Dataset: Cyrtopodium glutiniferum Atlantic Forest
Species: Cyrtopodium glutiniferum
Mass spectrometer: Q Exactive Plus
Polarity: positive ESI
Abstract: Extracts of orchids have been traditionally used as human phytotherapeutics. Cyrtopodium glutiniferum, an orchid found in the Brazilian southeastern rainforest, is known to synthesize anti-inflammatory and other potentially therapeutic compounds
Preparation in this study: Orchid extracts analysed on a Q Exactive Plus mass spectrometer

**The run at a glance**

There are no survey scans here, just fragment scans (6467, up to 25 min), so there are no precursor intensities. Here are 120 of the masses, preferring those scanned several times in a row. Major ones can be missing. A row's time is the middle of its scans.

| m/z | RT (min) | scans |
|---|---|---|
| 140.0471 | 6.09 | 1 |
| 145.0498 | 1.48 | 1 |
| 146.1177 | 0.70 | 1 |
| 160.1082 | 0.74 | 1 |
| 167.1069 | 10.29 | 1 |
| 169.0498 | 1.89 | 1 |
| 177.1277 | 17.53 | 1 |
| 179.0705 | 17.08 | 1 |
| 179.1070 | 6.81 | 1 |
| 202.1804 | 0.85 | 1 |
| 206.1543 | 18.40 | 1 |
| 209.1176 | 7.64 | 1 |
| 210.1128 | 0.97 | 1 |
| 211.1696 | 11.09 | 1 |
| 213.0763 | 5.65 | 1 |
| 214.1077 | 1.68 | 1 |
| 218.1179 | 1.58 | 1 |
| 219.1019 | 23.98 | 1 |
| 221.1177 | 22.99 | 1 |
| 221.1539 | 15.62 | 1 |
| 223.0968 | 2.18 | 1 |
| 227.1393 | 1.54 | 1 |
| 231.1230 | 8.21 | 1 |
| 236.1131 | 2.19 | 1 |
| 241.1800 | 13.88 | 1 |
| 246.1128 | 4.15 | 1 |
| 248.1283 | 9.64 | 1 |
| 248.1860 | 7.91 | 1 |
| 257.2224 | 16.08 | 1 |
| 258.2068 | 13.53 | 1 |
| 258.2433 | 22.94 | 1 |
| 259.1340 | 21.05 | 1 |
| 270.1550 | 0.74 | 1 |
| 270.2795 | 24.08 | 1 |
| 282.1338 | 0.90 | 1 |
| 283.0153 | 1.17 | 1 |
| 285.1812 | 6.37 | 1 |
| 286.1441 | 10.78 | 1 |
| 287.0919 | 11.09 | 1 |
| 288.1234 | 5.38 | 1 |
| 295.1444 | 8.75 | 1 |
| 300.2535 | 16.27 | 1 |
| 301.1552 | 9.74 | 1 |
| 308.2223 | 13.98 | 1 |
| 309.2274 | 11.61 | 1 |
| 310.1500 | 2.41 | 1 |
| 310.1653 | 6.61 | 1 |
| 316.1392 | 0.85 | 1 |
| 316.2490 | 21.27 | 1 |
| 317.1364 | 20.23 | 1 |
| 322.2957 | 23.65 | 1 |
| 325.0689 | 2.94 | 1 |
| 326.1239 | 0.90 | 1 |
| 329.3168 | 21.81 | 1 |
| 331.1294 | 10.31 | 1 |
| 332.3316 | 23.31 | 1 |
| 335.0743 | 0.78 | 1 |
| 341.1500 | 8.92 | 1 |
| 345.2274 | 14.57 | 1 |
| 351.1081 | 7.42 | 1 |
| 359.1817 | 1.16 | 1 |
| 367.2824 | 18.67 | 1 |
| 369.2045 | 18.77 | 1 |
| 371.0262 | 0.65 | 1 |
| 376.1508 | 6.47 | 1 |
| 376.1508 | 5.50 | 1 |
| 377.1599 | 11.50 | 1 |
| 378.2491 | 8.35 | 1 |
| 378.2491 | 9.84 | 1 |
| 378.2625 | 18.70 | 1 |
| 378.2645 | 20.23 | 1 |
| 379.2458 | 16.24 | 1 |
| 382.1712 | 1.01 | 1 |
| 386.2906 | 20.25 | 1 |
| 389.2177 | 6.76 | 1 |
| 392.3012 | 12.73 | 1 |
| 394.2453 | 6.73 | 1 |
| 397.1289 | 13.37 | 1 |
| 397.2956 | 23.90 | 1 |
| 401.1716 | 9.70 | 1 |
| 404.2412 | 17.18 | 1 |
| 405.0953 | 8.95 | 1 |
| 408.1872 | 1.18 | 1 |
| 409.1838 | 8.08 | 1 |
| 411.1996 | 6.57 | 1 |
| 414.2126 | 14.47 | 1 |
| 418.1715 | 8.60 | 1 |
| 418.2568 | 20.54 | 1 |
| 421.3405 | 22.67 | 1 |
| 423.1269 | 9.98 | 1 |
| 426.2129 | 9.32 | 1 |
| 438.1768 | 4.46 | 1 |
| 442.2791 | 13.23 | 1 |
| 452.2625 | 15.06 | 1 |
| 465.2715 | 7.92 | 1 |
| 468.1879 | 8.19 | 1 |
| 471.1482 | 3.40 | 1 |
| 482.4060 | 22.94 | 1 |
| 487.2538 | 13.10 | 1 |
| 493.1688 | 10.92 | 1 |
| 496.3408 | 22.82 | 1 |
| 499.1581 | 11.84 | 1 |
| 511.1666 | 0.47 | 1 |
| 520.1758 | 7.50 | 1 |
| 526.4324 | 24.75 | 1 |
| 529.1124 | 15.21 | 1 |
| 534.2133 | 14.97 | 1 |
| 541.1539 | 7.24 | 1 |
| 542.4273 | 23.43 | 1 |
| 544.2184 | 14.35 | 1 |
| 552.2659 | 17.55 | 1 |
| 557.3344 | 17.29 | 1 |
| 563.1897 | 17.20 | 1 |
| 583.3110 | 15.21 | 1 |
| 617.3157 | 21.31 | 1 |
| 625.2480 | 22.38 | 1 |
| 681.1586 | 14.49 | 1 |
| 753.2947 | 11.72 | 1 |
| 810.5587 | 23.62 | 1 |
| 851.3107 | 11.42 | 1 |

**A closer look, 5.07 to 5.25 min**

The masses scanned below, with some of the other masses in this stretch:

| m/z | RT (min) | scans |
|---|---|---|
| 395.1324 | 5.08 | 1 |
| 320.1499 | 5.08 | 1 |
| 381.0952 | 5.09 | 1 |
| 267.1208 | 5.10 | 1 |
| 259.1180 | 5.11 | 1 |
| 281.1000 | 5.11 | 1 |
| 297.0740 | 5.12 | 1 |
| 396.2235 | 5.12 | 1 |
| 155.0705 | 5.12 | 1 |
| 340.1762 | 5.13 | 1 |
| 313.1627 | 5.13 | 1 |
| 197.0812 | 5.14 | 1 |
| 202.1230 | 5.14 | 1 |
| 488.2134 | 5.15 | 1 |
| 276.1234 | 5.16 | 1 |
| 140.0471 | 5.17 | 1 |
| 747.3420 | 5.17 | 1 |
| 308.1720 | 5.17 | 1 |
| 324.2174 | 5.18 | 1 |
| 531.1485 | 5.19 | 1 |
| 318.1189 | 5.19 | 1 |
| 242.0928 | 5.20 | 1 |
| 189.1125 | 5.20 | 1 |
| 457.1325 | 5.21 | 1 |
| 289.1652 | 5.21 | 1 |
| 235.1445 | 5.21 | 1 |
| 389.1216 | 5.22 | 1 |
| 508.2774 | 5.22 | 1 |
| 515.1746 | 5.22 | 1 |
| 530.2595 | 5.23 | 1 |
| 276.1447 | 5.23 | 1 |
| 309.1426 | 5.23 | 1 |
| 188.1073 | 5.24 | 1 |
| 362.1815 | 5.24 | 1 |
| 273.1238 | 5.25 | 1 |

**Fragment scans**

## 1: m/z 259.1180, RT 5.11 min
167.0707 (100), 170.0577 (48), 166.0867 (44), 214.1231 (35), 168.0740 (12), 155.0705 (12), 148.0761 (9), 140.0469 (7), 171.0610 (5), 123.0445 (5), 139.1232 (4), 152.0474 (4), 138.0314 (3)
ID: C12H19O6+; most likely C12H18O6 as [M+H]+. No structure assigned.
Annotated peaks: 123.0445 C7H7O2+; 155.0705 C8H11O3+; 167.0707 C9H11O3+; 170.0577 C8H10O4+•

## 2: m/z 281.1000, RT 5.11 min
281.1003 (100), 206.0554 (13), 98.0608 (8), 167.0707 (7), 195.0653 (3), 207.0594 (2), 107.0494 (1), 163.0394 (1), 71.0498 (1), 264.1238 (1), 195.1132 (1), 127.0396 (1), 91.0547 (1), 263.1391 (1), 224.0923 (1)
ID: Elutes with scan 1, and the two masses fit one molecule, C12H18O6, as [M+H]+ there and [M+Na]+ here. That would make the ion C12H18NaO6+.
Annotated peaks: 71.0498 C4H7O+; 91.0547 C7H7+; 107.0494 C7H7O+; 127.0396 C6H7O3+; 163.0394 C9H7O3+; 167.0707 C9H11O3+; 195.0653 C10H11O4+; 206.0554 C9H11NaO4+•; 281.1003 C12H18NaO6+ precursor
Candidates for C12H18O6 [M+Na]+, with the chance of each: 3-[4-(hydroxymethyl)-2,6-dimethoxyphenoxy]propane-1,2-diol, COc1cc(CO)cc(OC)c1OCC(O)CO, p=0.20; 3-(3,4,5-trimethoxyphenoxy)propane-1,2-diol, COc1cc(OCC(O)CO)cc(OC)c1OC, p=0.12; COc1cc(CO)cc(OC)c1OC(CO)CO (in silico), p=0.06; not listed, p=0.62

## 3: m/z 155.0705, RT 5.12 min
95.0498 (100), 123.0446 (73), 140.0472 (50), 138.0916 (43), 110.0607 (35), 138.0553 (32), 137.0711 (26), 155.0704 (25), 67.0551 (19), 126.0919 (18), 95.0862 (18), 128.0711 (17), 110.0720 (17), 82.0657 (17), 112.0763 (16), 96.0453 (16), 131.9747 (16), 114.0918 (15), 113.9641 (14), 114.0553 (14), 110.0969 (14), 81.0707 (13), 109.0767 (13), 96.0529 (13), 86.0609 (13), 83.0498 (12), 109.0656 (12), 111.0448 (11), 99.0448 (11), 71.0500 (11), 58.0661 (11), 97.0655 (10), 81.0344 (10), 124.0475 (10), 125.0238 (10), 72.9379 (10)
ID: C8H11O3+; most likely C8H10O3 as [M+H]+. No structure assigned.

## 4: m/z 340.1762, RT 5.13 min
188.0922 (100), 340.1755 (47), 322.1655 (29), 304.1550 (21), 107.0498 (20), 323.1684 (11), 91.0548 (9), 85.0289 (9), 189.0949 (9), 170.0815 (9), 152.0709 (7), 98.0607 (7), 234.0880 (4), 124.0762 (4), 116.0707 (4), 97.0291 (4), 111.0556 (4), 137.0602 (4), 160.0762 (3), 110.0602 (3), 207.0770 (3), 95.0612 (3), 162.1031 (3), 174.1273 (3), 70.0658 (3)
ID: C17H26NO6+; most likely C17H25NO6 as [M+H]+. No structure assigned.
Annotated peaks: 85.0289 C4H5O2+; 91.0548 C7H7+; 98.0607 C5H8NO+; 107.0498 C7H7O+; 152.0709 C8H10NO2+; 170.0815 C8H12NO3+; 188.0922 C8H14NO4+; 304.1550 C17H22NO4+; 322.1655 C17H24NO5+; 340.1755 C17H26NO6+ precursor

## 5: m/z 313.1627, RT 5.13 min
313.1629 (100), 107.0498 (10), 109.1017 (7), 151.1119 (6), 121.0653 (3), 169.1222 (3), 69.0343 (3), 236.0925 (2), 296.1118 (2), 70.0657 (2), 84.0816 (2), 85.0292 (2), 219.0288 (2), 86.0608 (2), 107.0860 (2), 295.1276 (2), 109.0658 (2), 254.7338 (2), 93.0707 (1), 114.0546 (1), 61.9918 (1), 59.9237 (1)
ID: Small ions: 121.0653 C8H9O+, 109.1017 C8H13+, 107.0860 C8H11+, 107.0498 C7H7O+, 93.0707 C7H9+, 86.0608 C4H8NO+, 85.0292 C4H5O2+, 84.0816 C5H10N+, 70.0657 C4H8N+, 69.0343 C4H5O+. Possible markers: 84.0816 (lysine or pipecolate immonium), 70.0657 (proline immonium). No confident formula. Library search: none.

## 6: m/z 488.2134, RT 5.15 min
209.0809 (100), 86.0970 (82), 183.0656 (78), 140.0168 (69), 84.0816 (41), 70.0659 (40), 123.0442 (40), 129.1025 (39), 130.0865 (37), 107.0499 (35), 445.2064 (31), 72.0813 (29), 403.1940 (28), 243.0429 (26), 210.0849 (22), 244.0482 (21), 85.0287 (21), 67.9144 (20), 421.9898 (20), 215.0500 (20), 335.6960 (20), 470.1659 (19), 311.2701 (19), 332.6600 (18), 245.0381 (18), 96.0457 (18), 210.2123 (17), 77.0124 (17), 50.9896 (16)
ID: Tentative composition C22H34NO11+. The call may need more than this one scan.
Annotated peaks: 85.0287 C4H5O2+; 107.0499 C7H7O+; 123.0442 C7H7O2+; 183.0656 C9H11O4+; 209.0809 C11H13O4+

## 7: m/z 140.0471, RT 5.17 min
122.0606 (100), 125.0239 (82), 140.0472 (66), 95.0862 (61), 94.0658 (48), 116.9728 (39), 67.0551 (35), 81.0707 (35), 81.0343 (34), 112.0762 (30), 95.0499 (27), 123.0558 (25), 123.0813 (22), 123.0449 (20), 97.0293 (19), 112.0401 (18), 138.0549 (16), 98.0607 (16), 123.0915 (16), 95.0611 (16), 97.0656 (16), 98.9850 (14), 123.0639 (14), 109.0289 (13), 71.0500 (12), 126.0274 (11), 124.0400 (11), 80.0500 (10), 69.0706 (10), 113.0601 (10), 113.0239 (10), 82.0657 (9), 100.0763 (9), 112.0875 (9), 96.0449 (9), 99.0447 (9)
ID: Small ions: 125.0239 C6H5O3+, 123.0449 C7H7O2+, 113.0239 C5H5O3+, 112.0401 C5H6NO2+, 109.0289 C6H5O2+, 99.0447 C5H7O2+, 97.0293 C5H5O2+, 96.0449 C5H6NO+, 95.0499 C6H7O+, 81.0343 C5H5O+, 69.0706 C5H9+. No confident formula. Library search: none.

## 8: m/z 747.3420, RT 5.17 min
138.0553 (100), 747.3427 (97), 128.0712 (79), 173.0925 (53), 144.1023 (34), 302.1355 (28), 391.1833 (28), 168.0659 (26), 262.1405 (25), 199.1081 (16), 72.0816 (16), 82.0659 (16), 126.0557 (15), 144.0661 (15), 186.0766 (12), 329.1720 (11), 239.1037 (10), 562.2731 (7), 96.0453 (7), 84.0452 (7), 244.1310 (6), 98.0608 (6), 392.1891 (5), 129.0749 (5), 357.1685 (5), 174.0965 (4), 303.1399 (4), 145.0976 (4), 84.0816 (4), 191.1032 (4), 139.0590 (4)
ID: C31H51N6O15+; most likely C31H50N6O15 as [M+H]+. No structure assigned.
Annotated peaks: 72.0816 C4H10N+; 82.0659 C5H8N+; 84.0452 C4H6NO+; 96.0453 C5H6NO+; 98.0608 C5H8NO+; 126.0557 C6H8NO2+; 128.0712 C6H10NO2+; 138.0553 C7H8NO2+; 144.0661 C6H10NO3+; 144.1023 C7H14NO2+; 145.0976 C6H13N2O2+; 168.0659 C8H10NO3+; 173.0925 C7H13N2O3+; 186.0766 C8H12NO4+; 199.1081 C9H15N2O3+; 239.1037 C11H15N2O4+; 244.1310 C10H18N3O4+; 262.1405 C10H20N3O5+; 302.1355 C12H20N3O6+; 329.1720 C15H25N2O6+; 357.1685 C17H21N6O3+; 747.3427 C31H51N6O15+ precursor

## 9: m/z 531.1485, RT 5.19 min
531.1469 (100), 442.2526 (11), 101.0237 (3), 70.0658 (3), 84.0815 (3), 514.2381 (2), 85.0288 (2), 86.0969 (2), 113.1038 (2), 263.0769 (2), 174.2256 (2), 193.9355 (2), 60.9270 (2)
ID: Small ions: 101.0237 C4H5O3+, 86.0969 C5H12N+, 85.0288 C4H5O2+, 84.0815 C5H10N+, 70.0658 C4H8N+. Possible markers: 86.0969 (leucine or isoleucine immonium), 84.0815 (lysine or pipecolate immonium), 70.0658 (proline immonium). No confident formula. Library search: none.

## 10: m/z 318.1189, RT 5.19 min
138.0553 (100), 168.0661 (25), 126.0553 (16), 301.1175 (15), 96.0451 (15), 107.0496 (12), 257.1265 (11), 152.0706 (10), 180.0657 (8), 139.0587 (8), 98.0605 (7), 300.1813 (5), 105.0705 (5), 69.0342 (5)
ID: Tentative composition C13H20NO8+.
Annotated peaks: 69.0342 C4H5O+; 96.0451 C5H6NO+; 98.0605 C5H8NO+; 105.0705 C8H9+; 107.0496 C7H7O+; 126.0553 C6H8NO2+; 138.0553 C7H8NO2+; 152.0706 C8H10NO2+; 168.0661 C8H10NO3+; 180.0657 C9H10NO3+; 257.1265 C12H19NO5+•; 301.1175 C13H19NO7+•

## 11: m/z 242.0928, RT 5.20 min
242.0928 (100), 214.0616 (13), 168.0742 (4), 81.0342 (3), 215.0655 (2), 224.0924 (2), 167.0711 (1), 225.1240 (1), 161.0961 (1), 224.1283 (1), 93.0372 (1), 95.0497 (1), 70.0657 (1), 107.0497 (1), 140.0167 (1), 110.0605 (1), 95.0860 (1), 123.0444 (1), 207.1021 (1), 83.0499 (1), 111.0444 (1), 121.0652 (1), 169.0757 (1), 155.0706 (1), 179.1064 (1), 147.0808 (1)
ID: Tentative composition C13H12N3O2+.
Annotated peaks: 81.0342 C5H5O+; 83.0499 C5H7O+; 95.0497 C6H7O+; 107.0497 C7H7O+; 110.0605 C6H8NO+; 111.0444 C6H7O2+; 121.0652 C8H9O+; 123.0444 C7H7O2+; 147.0808 C10H11O+; 214.0616 C11H8N3O2+; 242.0928 C13H12N3O2+ precursor

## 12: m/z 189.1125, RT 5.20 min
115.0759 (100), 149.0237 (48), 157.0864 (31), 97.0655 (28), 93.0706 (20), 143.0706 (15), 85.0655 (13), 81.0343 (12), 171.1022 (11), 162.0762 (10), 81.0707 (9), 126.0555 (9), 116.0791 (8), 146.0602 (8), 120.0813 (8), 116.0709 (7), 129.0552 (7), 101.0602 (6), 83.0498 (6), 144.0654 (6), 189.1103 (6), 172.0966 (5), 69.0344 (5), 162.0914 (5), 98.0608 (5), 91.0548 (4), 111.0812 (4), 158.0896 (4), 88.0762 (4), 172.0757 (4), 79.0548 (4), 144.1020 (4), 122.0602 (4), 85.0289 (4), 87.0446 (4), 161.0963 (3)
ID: C9H17O4+; most likely C9H16O4 as [M+H]+. No structure assigned.
Annotated peaks: 69.0344 C4H5O+; 81.0343 C5H5O+; 81.0707 C6H9+; 83.0498 C5H7O+; 85.0655 C5H9O+; 91.0548 C7H7+; 93.0706 C7H9+; 97.0655 C6H9O+; 101.0602 C5H9O2+; 111.0812 C7H11O+; 115.0759 C6H11O2+; 129.0552 C6H9O3+; 143.0706 C7H11O3+; 157.0864 C8H13O3+; 171.1022 C9H15O3+
Candidates for C9H16O4 [M+H]+, with the chance of each: Diethyl glutarate, CCOC(=O)CCCC(=O)OCC, p=0.24; not listed, p=0.76

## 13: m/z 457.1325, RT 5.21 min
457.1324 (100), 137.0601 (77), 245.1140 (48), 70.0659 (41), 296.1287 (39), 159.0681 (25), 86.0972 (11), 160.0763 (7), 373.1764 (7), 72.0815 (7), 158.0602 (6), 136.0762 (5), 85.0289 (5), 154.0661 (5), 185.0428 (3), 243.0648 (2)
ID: Small ions: 154.0661 C11H8N+, 136.0762 C8H10NO+, 86.0972 C5H12N+, 85.0289 C4H5O2+, 72.0815 C4H10N+, 70.0659 C4H8N+. Possible markers: 70.0659 (proline immonium). No confident formula. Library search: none.

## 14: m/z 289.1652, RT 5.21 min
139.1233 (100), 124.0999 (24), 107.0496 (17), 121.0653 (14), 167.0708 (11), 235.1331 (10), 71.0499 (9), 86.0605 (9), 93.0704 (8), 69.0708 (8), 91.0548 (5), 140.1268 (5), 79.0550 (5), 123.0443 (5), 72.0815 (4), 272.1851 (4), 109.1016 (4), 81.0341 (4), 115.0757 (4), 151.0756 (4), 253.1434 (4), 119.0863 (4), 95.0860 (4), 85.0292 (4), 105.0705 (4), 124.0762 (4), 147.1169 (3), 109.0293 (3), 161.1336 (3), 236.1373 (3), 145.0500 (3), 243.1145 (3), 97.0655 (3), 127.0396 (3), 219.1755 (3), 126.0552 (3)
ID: Precursor loses 3 H2O to 235.1331. Small ions: 139.1233 C8H15N2+, 93.0704 C7H9+, 86.0605 C4H8NO+, 71.0499 C4H7O+. No confident formula. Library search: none.

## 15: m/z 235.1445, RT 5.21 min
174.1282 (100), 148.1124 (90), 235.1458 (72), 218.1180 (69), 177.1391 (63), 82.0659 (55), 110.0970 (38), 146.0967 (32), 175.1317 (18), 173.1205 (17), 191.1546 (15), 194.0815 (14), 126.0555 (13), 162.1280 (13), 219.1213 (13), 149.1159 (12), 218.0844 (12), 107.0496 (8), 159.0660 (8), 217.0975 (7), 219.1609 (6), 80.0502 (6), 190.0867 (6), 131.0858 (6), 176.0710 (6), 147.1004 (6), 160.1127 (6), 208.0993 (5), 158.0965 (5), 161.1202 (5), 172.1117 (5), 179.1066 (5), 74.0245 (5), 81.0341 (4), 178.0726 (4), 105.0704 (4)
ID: C13H19N2O2+; most likely C13H18N2O2 as [M+H]+. No structure assigned.
Annotated peaks: 74.0245 C2H4NO2+; 80.0502 C5H6N+; 81.0341 C5H5O+; 82.0659 C5H8N+; 105.0704 C8H9+; 107.0496 C7H7O+; 110.0970 C7H12N+; 126.0555 C6H8NO2+; 131.0858 C10H11+; 146.0967 C10H12N+; 148.1124 C10H14N+; 158.0965 C11H12N+; 160.1127 C11H14N+; 162.1280 C11H16N+; 173.1205 C12H15N+•; 174.1282 C12H16N+; 176.0710 C10H10NO2+; 177.1391 C11H17N2+; 179.1066 C11H15O2+; 190.0867 C11H12NO2+; 191.1546 C12H19N2+; 218.1180 C13H16NO2+; 235.1458 C13H19N2O2+ precursor

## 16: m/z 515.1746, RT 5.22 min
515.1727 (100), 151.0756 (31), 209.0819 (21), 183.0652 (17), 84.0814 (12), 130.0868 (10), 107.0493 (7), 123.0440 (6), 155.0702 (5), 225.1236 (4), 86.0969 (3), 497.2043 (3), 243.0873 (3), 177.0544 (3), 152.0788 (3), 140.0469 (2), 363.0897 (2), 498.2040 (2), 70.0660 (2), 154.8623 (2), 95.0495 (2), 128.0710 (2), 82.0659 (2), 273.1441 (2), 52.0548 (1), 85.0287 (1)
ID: Small ions: 130.0868 C6H12NO2+, 128.0710 C6H10NO2+, 107.0493 C7H7O+, 95.0495 C6H7O+, 86.0969 C5H12N+, 84.0814 C5H10N+, 82.0659 C5H8N+. Possible markers: 84.0814 (lysine or pipecolate immonium). No confident formula. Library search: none.

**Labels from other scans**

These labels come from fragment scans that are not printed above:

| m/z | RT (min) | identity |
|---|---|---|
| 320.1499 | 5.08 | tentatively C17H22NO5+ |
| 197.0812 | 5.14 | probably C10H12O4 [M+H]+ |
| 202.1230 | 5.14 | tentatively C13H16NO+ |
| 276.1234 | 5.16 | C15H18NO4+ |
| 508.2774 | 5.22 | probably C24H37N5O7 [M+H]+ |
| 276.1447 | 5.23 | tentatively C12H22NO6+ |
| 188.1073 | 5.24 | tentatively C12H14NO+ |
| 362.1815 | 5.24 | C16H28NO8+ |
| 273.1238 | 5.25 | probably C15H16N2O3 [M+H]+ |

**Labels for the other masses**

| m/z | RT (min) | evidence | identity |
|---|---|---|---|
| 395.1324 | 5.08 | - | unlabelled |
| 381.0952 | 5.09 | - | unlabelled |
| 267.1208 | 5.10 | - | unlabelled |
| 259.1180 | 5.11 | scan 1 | probably C12H18O6 [M+H]+ |
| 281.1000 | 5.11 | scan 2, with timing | probably [M+Na]+ of the molecule that gives 259.1180 (C12H18O6) |
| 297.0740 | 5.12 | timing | probably [M+K]+ of the molecule that gives 259.1180 (C12H18O6) |
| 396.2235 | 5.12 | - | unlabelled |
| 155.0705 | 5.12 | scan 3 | probably C8H10O3 [M+H]+ |
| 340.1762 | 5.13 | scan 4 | probably C17H25NO6 [M+H]+ |
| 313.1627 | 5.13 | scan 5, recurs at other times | unlabelled (perhaps background, or a peak's tail) |
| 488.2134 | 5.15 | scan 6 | tentatively C22H34NO11+ |
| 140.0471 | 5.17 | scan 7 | unlabelled |
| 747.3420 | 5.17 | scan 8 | probably C31H50N6O15 [M+H]+ |
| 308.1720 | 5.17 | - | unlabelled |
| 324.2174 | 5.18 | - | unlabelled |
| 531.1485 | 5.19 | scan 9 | unlabelled |
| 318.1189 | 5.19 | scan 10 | tentatively C13H20NO8+ |
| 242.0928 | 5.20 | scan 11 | tentatively C13H12N3O2+ |
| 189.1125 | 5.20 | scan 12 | probably C9H16O4 [M+H]+ |
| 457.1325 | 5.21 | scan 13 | unlabelled |
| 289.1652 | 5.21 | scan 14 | unlabelled |
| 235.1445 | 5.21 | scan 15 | probably C13H18N2O2 [M+H]+ |
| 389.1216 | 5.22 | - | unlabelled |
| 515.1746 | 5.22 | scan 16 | unlabelled |
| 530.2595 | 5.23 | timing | probably [M+Na]+ of the molecule that gives 508.2774 (C24H37N5O7) |
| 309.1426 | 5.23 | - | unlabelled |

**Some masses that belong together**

- At 5.11 min, 3 masses probably come from one molecule, C12H18O6: 259.1180 [M+H]+, 281.1000 [M+Na]+ and 297.0740 [M+K]+.
- At 5.22 min, 2 masses probably come from one molecule, C24H37N5O7: 508.2774 [M+H]+ and 530.2595 [M+Na]+.